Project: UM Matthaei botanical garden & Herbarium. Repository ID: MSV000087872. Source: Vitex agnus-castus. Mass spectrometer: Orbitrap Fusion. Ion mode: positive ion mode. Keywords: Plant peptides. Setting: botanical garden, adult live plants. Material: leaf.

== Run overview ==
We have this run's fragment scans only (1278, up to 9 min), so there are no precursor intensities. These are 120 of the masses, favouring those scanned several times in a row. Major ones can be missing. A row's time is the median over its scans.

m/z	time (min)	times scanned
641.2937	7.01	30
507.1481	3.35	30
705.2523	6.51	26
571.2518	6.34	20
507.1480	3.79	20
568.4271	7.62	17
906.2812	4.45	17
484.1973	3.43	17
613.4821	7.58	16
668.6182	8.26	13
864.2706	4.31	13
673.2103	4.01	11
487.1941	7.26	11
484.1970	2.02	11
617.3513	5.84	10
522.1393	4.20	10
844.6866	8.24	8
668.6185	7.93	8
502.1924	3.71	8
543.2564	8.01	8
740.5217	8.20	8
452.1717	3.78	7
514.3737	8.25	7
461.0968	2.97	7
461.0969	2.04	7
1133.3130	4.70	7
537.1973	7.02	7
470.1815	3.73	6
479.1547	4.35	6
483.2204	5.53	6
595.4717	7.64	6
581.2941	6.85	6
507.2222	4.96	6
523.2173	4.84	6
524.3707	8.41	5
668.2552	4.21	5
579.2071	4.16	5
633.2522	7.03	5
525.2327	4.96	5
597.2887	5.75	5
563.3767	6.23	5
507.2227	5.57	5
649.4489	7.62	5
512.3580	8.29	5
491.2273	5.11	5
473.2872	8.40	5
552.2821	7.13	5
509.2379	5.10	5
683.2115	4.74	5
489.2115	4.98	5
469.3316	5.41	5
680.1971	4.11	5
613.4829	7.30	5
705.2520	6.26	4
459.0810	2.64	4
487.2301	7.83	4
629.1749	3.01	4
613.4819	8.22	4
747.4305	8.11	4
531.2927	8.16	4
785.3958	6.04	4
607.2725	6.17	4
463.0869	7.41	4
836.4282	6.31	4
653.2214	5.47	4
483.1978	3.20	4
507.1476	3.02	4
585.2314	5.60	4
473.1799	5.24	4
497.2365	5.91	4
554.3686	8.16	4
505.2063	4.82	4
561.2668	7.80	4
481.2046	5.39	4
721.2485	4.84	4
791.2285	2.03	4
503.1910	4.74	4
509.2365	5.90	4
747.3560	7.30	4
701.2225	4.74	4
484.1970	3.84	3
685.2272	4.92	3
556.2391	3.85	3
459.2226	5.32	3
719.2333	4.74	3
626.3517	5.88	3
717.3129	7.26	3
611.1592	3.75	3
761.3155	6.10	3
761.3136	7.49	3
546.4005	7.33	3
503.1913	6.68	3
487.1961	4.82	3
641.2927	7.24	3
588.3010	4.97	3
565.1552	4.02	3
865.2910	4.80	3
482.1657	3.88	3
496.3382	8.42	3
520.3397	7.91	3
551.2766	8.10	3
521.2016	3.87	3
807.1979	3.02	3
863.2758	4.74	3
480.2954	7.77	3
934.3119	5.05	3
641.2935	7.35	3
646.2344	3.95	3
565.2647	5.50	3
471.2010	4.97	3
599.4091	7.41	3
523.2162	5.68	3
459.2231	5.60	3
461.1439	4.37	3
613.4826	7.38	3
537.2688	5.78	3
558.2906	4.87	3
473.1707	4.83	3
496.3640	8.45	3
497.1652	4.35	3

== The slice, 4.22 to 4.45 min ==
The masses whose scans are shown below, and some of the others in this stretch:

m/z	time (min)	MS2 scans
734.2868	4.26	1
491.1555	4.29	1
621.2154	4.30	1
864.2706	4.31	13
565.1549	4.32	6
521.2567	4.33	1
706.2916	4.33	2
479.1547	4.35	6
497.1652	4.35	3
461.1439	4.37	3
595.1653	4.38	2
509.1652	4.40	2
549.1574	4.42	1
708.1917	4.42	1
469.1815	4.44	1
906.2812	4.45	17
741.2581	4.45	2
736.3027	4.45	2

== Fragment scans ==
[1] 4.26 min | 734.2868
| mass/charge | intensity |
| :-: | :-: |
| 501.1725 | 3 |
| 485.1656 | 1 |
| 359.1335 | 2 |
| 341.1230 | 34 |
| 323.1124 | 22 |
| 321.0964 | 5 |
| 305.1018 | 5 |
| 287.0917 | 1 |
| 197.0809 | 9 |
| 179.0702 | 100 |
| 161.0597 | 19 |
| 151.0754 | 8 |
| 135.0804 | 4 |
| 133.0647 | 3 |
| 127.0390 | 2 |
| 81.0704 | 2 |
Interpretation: Ion C32H48NO18+, likely [M+NH4]+ of C32H44O18; structure open. Estimated probability 0.81.
Peak formulas, by exact mass: 151.0754: C9H11O2+; 161.0597: C10H9O2+; 179.0702: C10H11O3+; 197.0809: C10H13O4+; 305.1018: C16H17O6+; 321.0964: C16H17O7+; 323.1124: C16H19O7+; 341.1230: C16H21O8+

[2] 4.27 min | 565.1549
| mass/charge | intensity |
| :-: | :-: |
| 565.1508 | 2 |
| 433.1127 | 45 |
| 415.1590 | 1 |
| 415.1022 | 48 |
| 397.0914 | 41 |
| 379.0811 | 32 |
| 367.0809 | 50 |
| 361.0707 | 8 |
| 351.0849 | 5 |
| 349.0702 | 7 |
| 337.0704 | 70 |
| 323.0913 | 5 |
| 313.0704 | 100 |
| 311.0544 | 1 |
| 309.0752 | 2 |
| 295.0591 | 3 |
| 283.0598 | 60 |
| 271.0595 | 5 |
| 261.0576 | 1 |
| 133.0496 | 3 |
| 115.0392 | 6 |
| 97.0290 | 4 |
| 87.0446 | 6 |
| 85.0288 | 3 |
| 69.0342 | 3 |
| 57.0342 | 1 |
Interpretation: Ion C26H29O14+, likely [M+H]+ of C26H28O14; structure open. Estimated probability 0.96.
Structure candidates for C26H28O14 [M+H]+, most likely first: O=c1cc(-c2ccc(O)cc2)oc2c(C3OC(CO)C(O)C(O)C3OC3OCC(O)C(O)C3O)c(O)cc(O)c12: 0.34; Isovitexin 2''-O-arabinoside, O=c1cc(-c2ccc(O)cc2)oc2cc(O)c(C3OC(CO)C(O)C(O)C3OC3OCC(O)C(O)C3O)c(O)c12: 0.13; not listed: 0.53
Peak formulas, by exact mass: 87.0446: C4H7O2+; 97.0290: C5H5O2+; 115.0392: C5H7O3+; 271.0595: C15H11O5+; 283.0598: C16H11O5+; 313.0704: C17H13O6+; 323.0913: C19H15O5+; 337.0704: C19H13O6+; 351.0849: C20H15O6+; 367.0809: C20H15O7+; 397.0914: C21H17O8+; 415.1022: C21H19O9+; 433.1127: C21H21O10+; 565.1508: C26H29O14+ (precursor)

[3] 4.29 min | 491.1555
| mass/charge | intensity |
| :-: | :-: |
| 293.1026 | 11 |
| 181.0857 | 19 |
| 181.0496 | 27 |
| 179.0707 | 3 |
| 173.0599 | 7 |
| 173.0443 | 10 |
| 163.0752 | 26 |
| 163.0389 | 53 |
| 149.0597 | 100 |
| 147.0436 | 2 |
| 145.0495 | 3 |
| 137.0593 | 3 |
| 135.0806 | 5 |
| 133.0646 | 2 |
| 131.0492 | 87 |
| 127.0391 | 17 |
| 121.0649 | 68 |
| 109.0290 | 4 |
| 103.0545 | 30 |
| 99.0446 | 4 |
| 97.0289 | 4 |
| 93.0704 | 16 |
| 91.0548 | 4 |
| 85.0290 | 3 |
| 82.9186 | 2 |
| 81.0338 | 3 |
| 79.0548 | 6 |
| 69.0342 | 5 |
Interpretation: The ion is C24H27O11+. Estimated probability 0.95.
Structure candidates, most likely first: O=C(O)C=Cc1ccc(OC2OC(COCC=Cc3ccc(O)c(O)c3)C(O)C(O)C2O)c(O)c1 as [M+H]+: 0.07; O=C(C=Cc1ccc(O)c(O)c1)OCC1=CC(O)C2C=COC(OC3OC(CO)C(O)C(O)C3O)C12 as [M+H-H2O]+: 0.06; not listed: 0.87
Peak formulas, by exact mass: 69.0342: C4H5O+; 79.0548: C6H7+; 93.0704: C7H9+; 103.0545: C8H7+; 121.0649: C8H9O+; 127.0391: C6H7O3+; 131.0492: C9H7O+; 135.0806: C9H11O+; 149.0597: C9H9O2+; 163.0389: C9H7O3+; 163.0752: C10H11O2+; 173.0443: C7H9O5+; 173.0599: C11H9O2+; 181.0496: C9H9O4+; 181.0857: C10H13O3+; 293.1026: C15H17O6+

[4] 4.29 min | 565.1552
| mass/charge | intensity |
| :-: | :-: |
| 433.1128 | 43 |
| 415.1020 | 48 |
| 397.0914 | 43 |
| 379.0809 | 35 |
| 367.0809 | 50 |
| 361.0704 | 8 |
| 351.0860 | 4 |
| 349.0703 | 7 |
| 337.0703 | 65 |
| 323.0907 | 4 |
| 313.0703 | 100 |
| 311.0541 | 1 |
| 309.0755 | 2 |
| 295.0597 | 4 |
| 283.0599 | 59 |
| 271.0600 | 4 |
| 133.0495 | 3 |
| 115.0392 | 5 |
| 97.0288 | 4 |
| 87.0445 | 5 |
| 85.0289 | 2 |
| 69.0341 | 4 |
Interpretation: Ion C26H29O14+, likely [M+H]+ of C26H28O14; structure open. Estimated probability 0.97.
Structure candidates for C26H28O14 [M+H]+, most likely first: O=c1cc(-c2ccc(O)cc2)oc2c(C3OC(CO)C(O)C(O)C3OC3OCC(O)C(O)C3O)c(O)cc(O)c12: 0.34; Isovitexin 2''-O-arabinoside, O=c1cc(-c2ccc(O)cc2)oc2cc(O)c(C3OC(CO)C(O)C(O)C3OC3OCC(O)C(O)C3O)c(O)c12: 0.13; not listed: 0.53
Peak formulas, by exact mass: 69.0341: C4H5O+; 87.0445: C4H7O2+; 97.0288: C5H5O2+; 115.0392: C5H7O3+; 271.0600: C15H11O5+; 283.0599: C16H11O5+; 313.0703: C17H13O6+; 323.0907: C19H15O5+; 337.0703: C19H13O6+; 351.0860: C20H15O6+; 367.0809: C20H15O7+; 397.0914: C21H17O8+; 415.1020: C21H19O9+; 433.1128: C21H21O10+

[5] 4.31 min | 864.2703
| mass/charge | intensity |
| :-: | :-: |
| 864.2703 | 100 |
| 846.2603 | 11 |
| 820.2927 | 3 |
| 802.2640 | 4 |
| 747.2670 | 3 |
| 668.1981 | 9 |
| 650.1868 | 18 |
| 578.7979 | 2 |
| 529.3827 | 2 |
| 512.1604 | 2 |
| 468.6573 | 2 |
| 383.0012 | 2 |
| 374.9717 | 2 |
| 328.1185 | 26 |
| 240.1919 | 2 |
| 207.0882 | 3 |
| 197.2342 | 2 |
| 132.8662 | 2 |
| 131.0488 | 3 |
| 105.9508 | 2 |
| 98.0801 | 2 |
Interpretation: Best ion formula, uncertain: C41H47NNaO18+. This ion alone may not settle the call. Estimated probability 0.84.
Peak formulas, by exact mass: 131.0488: C9H7O+; 328.1185: C18H18NO5+; 846.2603: C41H45NNaO17+ (loss of H2O); 864.2703: C41H47NNaO18+ (precursor)

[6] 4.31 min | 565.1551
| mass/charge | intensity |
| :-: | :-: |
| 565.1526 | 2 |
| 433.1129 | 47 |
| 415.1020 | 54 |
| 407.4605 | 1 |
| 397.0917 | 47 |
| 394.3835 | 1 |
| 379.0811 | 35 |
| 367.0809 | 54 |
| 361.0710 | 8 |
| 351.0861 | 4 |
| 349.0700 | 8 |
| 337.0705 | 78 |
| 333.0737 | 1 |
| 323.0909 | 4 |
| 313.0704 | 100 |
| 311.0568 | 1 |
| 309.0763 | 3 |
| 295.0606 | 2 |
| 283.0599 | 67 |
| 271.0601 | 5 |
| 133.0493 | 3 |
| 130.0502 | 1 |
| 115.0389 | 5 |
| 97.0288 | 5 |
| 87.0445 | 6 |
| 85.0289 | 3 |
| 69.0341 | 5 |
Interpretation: Ion C26H29O14+, likely [M+H]+ of C26H28O14; structure open. Estimated probability 0.96.
Structure candidates for C26H28O14 [M+H]+, most likely first: O=c1cc(-c2ccc(O)cc2)oc2c(C3OC(CO)C(O)C(O)C3OC3OCC(O)C(O)C3O)c(O)cc(O)c12: 0.34; Isovitexin 2''-O-arabinoside, O=c1cc(-c2ccc(O)cc2)oc2cc(O)c(C3OC(CO)C(O)C(O)C3OC3OCC(O)C(O)C3O)c(O)c12: 0.13; not listed: 0.53
Peak formulas, by exact mass: 69.0341: C4H5O+; 87.0445: C4H7O2+; 97.0288: C5H5O2+; 115.0389: C5H7O3+; 271.0601: C15H11O5+; 283.0599: C16H11O5+; 313.0704: C17H13O6+; 323.0909: C19H15O5+; 337.0705: C19H13O6+; 367.0809: C20H15O7+; 397.0917: C21H17O8+; 415.1020: C21H19O9+; 433.1129: C21H21O10+; 565.1526: C26H29O14+ (precursor)

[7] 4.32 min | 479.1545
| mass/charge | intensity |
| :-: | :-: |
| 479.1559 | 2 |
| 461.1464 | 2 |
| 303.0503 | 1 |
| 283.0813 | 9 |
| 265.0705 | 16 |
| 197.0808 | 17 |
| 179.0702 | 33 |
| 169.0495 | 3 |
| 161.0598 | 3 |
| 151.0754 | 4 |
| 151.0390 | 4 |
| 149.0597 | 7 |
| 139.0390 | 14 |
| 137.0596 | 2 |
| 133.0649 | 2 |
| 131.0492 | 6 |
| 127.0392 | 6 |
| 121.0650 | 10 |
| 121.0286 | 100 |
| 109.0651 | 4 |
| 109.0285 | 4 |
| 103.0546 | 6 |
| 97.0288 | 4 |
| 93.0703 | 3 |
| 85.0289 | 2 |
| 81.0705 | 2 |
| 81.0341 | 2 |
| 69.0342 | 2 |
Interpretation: The ion is C23H27O11+. Estimated probability 1.00. Likely class: Prenol lipids.
Peak formulas, by exact mass: 103.0546: C8H7+; 121.0286: C7H5O2+; 121.0650: C8H9O+; 127.0392: C6H7O3+; 131.0492: C9H7O+; 139.0390: C7H7O3+; 149.0597: C9H9O2+; 151.0390: C8H7O3+; 151.0754: C9H11O2+; 179.0702: C10H11O3+; 197.0808: C10H13O4+; 265.0705: C13H13O6+; 283.0813: C13H15O7+; 479.1559: C23H27O11+ (precursor)

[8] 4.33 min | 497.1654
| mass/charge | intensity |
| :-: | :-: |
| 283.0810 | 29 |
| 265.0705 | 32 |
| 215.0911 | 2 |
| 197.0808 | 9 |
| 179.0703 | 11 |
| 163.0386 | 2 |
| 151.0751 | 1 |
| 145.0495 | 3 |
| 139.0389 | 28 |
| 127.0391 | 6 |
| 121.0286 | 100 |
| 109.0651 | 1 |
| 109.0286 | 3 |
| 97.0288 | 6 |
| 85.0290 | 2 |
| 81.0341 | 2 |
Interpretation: The ion is C23H29O12+. Estimated probability 1.00. Likely class: Prenol lipids.
Peak formulas, by exact mass: 97.0288: C5H5O2+; 121.0286: C7H5O2+; 127.0391: C6H7O3+; 139.0389: C7H7O3+; 179.0703: C10H11O3+; 197.0808: C10H13O4+; 265.0705: C13H13O6+; 283.0810: C13H15O7+

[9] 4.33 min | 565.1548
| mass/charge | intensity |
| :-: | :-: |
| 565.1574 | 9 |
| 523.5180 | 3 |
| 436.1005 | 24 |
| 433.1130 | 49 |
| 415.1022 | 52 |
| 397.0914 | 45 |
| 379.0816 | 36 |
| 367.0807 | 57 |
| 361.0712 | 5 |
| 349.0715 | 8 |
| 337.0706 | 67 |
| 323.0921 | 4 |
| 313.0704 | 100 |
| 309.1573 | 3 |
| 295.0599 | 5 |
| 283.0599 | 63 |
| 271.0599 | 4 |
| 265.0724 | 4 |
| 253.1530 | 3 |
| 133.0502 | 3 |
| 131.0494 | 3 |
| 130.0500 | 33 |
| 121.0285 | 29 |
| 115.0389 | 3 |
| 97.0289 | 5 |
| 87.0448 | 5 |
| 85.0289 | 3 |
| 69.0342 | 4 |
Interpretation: Ion C26H29O14+, likely [M+H]+ of C26H28O14; structure open. Estimated probability 0.94.
Structure candidates for C26H28O14 [M+H]+, most likely first: O=c1cc(-c2ccc(O)cc2)oc2c(C3OC(CO)C(O)C(O)C3OC3OCC(O)C(O)C3O)c(O)cc(O)c12: 0.34; Isovitexin 2''-O-arabinoside, O=c1cc(-c2ccc(O)cc2)oc2cc(O)c(C3OC(CO)C(O)C(O)C3OC3OCC(O)C(O)C3O)c(O)c12: 0.13; not listed: 0.53
Peak formulas, by exact mass: 87.0448: C4H7O2+; 97.0289: C5H5O2+; 121.0285: C7H5O2+; 271.0599: C15H11O5+; 283.0599: C16H11O5+; 295.0599: C17H11O5+; 313.0704: C17H13O6+; 323.0921: C19H15O5+; 337.0706: C19H13O6+; 367.0807: C20H15O7+; 397.0914: C21H17O8+; 415.1022: C21H19O9+; 433.1130: C21H21O10+; 436.1005: C20H20O11+•; 565.1574: C26H29O14+ (precursor)

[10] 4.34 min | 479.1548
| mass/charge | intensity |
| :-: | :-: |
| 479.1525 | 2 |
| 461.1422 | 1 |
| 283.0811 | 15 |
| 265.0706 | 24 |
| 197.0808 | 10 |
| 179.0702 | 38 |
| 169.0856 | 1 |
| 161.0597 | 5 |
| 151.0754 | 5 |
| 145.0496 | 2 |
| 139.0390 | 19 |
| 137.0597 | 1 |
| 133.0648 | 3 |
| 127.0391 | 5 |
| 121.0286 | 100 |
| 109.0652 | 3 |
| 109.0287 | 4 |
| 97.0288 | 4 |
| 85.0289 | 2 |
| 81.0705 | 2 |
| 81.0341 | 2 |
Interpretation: The ion is C23H27O11+. Estimated probability 1.00.
Peak formulas, by exact mass: 97.0288: C5H5O2+; 109.0287: C6H5O2+; 121.0286: C7H5O2+; 127.0391: C6H7O3+; 139.0390: C7H7O3+; 151.0754: C9H11O2+; 161.0597: C10H9O2+; 179.0702: C10H11O3+; 197.0808: C10H13O4+; 265.0706: C13H13O6+; 283.0811: C13H15O7+; 479.1525: C23H27O11+ (precursor)

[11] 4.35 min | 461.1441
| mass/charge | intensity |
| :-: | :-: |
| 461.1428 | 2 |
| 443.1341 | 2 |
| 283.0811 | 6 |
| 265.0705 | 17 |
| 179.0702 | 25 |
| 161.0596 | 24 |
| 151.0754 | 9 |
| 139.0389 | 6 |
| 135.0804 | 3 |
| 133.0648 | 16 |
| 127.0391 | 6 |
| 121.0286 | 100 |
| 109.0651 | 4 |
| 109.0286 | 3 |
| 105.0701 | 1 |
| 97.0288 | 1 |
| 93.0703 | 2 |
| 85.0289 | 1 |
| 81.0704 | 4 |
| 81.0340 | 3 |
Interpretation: The ion is C23H25O10+. Estimated probability 1.00.
Peak formulas, by exact mass: 109.0651: C7H9O+; 121.0286: C7H5O2+; 127.0391: C6H7O3+; 133.0648: C9H9O+; 139.0389: C7H7O3+; 151.0754: C9H11O2+; 161.0596: C10H9O2+; 179.0702: C10H11O3+; 265.0705: C13H13O6+; 283.0811: C13H15O7+; 461.1428: C23H25O10+ (precursor)

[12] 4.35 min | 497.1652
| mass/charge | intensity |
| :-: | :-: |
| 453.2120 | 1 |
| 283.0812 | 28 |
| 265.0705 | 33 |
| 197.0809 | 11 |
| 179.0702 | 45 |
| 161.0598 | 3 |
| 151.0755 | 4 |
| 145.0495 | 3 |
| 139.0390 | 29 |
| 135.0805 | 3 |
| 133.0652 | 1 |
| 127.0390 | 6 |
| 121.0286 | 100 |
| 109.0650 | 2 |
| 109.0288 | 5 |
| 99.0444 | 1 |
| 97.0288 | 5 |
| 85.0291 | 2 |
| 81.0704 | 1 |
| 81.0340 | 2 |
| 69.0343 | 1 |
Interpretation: The ion is C23H29O12+. Estimated probability 1.00. Likely class: Prenol lipids.
Peak formulas, by exact mass: 97.0288: C5H5O2+; 109.0288: C6H5O2+; 121.0286: C7H5O2+; 127.0390: C6H7O3+; 139.0390: C7H7O3+; 151.0755: C9H11O2+; 179.0702: C10H11O3+; 197.0809: C10H13O4+; 265.0705: C13H13O6+; 283.0812: C13H15O7+

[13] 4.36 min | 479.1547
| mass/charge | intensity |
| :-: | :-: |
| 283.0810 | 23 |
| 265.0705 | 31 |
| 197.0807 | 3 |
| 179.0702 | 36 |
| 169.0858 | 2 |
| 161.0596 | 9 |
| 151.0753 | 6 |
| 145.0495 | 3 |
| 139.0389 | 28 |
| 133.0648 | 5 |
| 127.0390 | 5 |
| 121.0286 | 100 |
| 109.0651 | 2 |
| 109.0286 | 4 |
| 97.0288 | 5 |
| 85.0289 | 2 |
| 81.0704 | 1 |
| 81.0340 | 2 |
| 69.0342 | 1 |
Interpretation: The ion is C23H27O11+. Estimated probability 1.00. Likely class: Prenol lipids.
Peak formulas, by exact mass: 97.0288: C5H5O2+; 121.0286: C7H5O2+; 127.0390: C6H7O3+; 133.0648: C9H9O+; 139.0389: C7H7O3+; 151.0753: C9H11O2+; 161.0596: C10H9O2+; 179.0702: C10H11O3+; 265.0705: C13H13O6+; 283.0810: C13H15O7+

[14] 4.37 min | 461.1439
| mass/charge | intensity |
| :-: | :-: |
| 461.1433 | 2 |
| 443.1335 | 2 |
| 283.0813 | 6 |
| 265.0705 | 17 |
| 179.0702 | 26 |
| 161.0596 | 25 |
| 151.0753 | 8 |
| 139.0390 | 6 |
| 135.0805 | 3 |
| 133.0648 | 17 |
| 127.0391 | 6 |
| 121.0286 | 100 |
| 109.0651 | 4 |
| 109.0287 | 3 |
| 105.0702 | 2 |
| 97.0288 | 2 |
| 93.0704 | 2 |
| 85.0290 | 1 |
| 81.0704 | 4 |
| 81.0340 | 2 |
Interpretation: The ion is C23H25O10+. Estimated probability 1.00.
Peak formulas, by exact mass: 109.0651: C7H9O+; 121.0286: C7H5O2+; 127.0391: C6H7O3+; 133.0648: C9H9O+; 139.0390: C7H7O3+; 151.0753: C9H11O2+; 161.0596: C10H9O2+; 179.0702: C10H11O3+; 265.0705: C13H13O6+; 283.0813: C13H15O7+; 461.1433: C23H25O10+ (precursor)

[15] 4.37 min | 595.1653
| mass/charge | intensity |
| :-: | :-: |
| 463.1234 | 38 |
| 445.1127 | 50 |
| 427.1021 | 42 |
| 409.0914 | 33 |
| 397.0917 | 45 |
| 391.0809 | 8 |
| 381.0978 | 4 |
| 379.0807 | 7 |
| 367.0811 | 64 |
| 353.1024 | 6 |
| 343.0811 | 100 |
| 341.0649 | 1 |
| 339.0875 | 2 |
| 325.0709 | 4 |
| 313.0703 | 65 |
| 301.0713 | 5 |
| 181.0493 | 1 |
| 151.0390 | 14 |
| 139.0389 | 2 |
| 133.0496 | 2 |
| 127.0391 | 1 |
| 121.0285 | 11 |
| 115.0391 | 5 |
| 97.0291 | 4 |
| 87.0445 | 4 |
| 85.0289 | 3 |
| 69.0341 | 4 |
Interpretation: The ion is C27H31O15+. Estimated probability 1.00. Likely class: Flavonoids.
Peak formulas, by exact mass: 87.0445: C4H7O2+; 115.0391: C5H7O3+; 121.0285: C7H5O2+; 151.0390: C8H7O3+; 301.0713: C16H13O6+; 313.0703: C17H13O6+; 325.0709: C18H13O6+; 343.0811: C18H15O7+; 353.1024: C20H17O6+; 367.0811: C20H15O7+; 381.0978: C21H17O7+; 397.0917: C21H17O8+; 427.1021: C22H19O9+; 445.1127: C22H21O10+; 463.1234: C22H23O11+

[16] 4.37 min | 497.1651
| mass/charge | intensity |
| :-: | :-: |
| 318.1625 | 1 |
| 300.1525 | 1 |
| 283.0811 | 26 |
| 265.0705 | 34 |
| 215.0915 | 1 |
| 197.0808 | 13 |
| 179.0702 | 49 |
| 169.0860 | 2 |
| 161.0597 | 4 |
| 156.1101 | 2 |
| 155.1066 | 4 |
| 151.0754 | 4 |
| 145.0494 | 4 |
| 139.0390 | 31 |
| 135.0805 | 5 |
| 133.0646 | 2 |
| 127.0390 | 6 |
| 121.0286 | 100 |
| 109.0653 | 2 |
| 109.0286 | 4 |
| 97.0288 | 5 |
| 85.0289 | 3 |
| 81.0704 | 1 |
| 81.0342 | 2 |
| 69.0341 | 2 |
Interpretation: The ion is C23H29O12+. Estimated probability 1.00. Likely class: Prenol lipids.
Peak formulas, by exact mass: 97.0288: C5H5O2+; 109.0286: C6H5O2+; 121.0286: C7H5O2+; 127.0390: C6H7O3+; 135.0805: C9H11O+; 139.0390: C7H7O3+; 145.0494: C6H9O4+; 151.0754: C9H11O2+; 161.0597: C10H9O2+; 179.0702: C10H11O3+; 197.0808: C10H13O4+; 265.0705: C13H13O6+; 283.0811: C13H15O7+

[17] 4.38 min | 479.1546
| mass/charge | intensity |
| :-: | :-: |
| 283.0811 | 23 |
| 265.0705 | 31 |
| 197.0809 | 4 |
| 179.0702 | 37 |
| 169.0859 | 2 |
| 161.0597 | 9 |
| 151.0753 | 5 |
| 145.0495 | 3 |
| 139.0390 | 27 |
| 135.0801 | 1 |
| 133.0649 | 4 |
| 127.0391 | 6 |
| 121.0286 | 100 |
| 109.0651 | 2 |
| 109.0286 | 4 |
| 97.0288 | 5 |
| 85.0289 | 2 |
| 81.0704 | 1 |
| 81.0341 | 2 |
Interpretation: The ion is C23H27O11+. Estimated probability 1.00. Likely class: Prenol lipids.
Peak formulas, by exact mass: 97.0288: C5H5O2+; 109.0286: C6H5O2+; 121.0286: C7H5O2+; 127.0391: C6H7O3+; 133.0649: C9H9O+; 139.0390: C7H7O3+; 151.0753: C9H11O2+; 161.0597: C10H9O2+; 179.0702: C10H11O3+; 265.0705: C13H13O6+; 283.0811: C13H15O7+

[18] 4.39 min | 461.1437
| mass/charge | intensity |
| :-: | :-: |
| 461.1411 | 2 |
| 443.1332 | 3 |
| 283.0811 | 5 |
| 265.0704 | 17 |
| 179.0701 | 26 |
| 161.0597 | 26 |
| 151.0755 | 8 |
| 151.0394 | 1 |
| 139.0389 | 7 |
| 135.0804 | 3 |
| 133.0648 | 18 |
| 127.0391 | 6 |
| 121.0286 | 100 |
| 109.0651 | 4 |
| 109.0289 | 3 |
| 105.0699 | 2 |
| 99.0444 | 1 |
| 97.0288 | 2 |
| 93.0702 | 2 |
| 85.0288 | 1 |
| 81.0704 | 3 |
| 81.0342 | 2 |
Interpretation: The ion is C23H25O10+. Estimated probability 1.00.
Peak formulas, by exact mass: 109.0651: C7H9O+; 121.0286: C7H5O2+; 127.0391: C6H7O3+; 133.0648: C9H9O+; 139.0389: C7H7O3+; 151.0755: C9H11O2+; 161.0597: C10H9O2+; 179.0701: C10H11O3+; 265.0704: C13H13O6+; 283.0811: C13H15O7+; 461.1411: C23H25O10+ (precursor)

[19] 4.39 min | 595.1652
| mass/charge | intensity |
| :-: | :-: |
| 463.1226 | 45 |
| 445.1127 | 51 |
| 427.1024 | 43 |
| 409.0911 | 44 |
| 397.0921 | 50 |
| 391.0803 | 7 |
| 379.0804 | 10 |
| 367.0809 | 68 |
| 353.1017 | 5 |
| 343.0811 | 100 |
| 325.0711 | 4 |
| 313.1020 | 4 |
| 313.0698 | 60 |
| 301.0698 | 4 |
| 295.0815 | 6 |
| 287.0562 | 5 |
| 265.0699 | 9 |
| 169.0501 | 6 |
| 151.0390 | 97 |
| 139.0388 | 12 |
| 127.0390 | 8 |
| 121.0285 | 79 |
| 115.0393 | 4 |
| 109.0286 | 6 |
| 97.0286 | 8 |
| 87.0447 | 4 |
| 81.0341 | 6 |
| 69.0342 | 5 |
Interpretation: The ion is C27H31O15+. Estimated probability 1.00. Likely class: Flavonoids.
Peak formulas, by exact mass: 69.0342: C4H5O+; 81.0341: C5H5O+; 97.0286: C5H5O2+; 109.0286: C6H5O2+; 115.0393: C5H7O3+; 121.0285: C7H5O2+; 127.0390: C6H7O3+; 139.0388: C7H7O3+; 151.0390: C8H7O3+; 169.0501: C8H9O4+; 265.0699: C13H13O6+; 287.0562: C15H11O6+; 295.0815: C14H15O7+; 301.0698: C16H13O6+; 313.0698: C17H13O6+; 313.1020: C25H13+; 325.0711: C18H13O6+; 343.0811: C18H15O7+; 353.1017: C20H17O6+; 367.0809: C20H15O7+; 397.0921: C21H17O8+; 427.1024: C22H19O9+; 445.1127: C22H21O10+; 463.1226: C22H23O11+

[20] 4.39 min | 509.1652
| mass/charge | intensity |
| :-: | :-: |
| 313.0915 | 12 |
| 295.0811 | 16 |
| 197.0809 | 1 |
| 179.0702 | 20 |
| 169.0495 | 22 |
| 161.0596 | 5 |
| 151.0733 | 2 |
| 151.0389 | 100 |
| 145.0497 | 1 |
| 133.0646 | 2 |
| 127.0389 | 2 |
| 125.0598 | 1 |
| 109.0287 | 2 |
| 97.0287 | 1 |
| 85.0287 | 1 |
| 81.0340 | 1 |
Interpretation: The ion is C24H29O12+. Estimated probability 0.98.
Peak formulas, by exact mass: 151.0389: C8H7O3+; 161.0596: C10H9O2+; 169.0495: C8H9O4+; 179.0702: C10H11O3+; 295.0811: C14H15O7+; 313.0915: C14H17O8+

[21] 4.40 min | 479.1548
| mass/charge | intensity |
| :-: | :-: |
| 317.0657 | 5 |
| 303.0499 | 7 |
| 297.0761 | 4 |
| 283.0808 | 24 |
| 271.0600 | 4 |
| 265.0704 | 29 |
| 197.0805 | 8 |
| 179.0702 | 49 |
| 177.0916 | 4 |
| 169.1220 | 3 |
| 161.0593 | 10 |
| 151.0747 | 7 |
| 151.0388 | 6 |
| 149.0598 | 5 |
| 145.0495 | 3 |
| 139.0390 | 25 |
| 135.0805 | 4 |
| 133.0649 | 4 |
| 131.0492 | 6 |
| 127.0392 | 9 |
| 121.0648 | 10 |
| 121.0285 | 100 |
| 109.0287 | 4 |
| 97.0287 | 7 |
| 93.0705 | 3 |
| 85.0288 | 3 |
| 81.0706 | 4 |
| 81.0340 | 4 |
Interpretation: The ion is C23H27O11+. Estimated probability 1.00.
Peak formulas, by exact mass: 97.0287: C5H5O2+; 121.0285: C7H5O2+; 121.0648: C8H9O+; 127.0392: C6H7O3+; 131.0492: C9H7O+; 133.0649: C9H9O+; 139.0390: C7H7O3+; 149.0598: C9H9O2+; 151.0388: C8H7O3+; 151.0747: C9H11O2+; 161.0593: C10H9O2+; 179.0702: C10H11O3+; 197.0805: C10H13O4+; 265.0704: C13H13O6+; 283.0808: C13H15O7+; 303.0499: C15H11O7+; 317.0657: C16H13O7+

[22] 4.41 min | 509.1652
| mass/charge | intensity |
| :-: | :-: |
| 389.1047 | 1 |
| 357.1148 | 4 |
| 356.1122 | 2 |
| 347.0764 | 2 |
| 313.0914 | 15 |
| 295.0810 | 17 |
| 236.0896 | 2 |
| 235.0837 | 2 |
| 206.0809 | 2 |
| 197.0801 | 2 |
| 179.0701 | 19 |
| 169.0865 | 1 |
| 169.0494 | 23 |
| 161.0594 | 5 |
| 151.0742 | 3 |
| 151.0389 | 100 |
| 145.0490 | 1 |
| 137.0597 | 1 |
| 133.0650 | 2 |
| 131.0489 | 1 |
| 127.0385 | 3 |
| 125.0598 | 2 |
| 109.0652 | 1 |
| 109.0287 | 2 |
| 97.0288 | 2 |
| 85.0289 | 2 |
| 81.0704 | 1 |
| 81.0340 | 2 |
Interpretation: The ion is C24H29O12+. Estimated probability 0.98.
Peak formulas, by exact mass: 151.0389: C8H7O3+; 161.0594: C10H9O2+; 169.0494: C8H9O4+; 179.0701: C10H11O3+; 295.0810: C14H15O7+; 313.0914: C14H17O8+

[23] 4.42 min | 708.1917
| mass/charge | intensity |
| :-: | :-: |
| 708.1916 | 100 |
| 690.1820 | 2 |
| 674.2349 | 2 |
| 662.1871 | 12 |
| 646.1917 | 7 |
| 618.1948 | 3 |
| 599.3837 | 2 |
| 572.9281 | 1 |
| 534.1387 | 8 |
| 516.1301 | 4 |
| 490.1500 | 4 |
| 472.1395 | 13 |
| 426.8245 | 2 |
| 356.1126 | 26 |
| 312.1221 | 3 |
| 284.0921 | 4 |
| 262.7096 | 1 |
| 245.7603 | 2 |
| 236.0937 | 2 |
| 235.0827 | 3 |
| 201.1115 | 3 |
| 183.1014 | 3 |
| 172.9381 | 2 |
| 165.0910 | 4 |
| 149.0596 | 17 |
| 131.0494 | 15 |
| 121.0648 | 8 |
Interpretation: Best ion formula, uncertain: C35H34NO15+. Estimated probability 0.78.
Peak formulas, by exact mass: 121.0648: C8H9O+; 131.0494: C9H7O+; 149.0596: C9H9O2+; 165.0910: C10H13O2+; 183.1014: C10H15O3+; 201.1115: C10H17O4+; 235.0827: C9H15O7+; 284.0921: C16H14NO4+; 312.1221: C18H18NO4+; 356.1126: C19H18NO6+; 472.1395: C27H22NO7+; 490.1500: C27H24NO8+; 516.1301: C28H22NO9+; 534.1387: C28H24NO10+; 646.1917: C34H32NO12+ (loss of CH2O3); 662.1871: C34H32NO13+ (loss of CH2O2); 690.1820: C35H32NO14+ (loss of H2O); 708.1916: C35H34NO15+ (precursor)

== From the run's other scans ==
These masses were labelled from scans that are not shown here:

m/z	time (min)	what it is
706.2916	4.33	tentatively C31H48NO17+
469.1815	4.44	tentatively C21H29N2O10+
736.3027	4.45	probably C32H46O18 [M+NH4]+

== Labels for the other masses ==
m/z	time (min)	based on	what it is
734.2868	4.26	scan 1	probably C32H44O18 [M+NH4]+
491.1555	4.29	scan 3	C24H27O11+
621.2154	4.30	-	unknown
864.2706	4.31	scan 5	tentatively C41H47NNaO18+
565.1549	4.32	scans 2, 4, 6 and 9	probably C26H28O14 [M+H]+
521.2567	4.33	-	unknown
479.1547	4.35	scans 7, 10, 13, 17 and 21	C23H27O11+
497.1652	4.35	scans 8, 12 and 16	C23H29O12+
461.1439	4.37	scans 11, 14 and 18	C23H25O10+
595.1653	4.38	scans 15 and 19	C27H31O15+
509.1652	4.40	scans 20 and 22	C24H29O12+
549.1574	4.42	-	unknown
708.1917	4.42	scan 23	tentatively C35H34NO15+
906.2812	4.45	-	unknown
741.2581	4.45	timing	probably [M+Na]+ of the molecule that gives 736.3027 (C32H46O18)

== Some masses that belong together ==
- At 4.45 min, 2 masses probably come from one molecule, C32H46O18: 736.3027 [M+NH4]+ and 741.2581 [M+Na]+.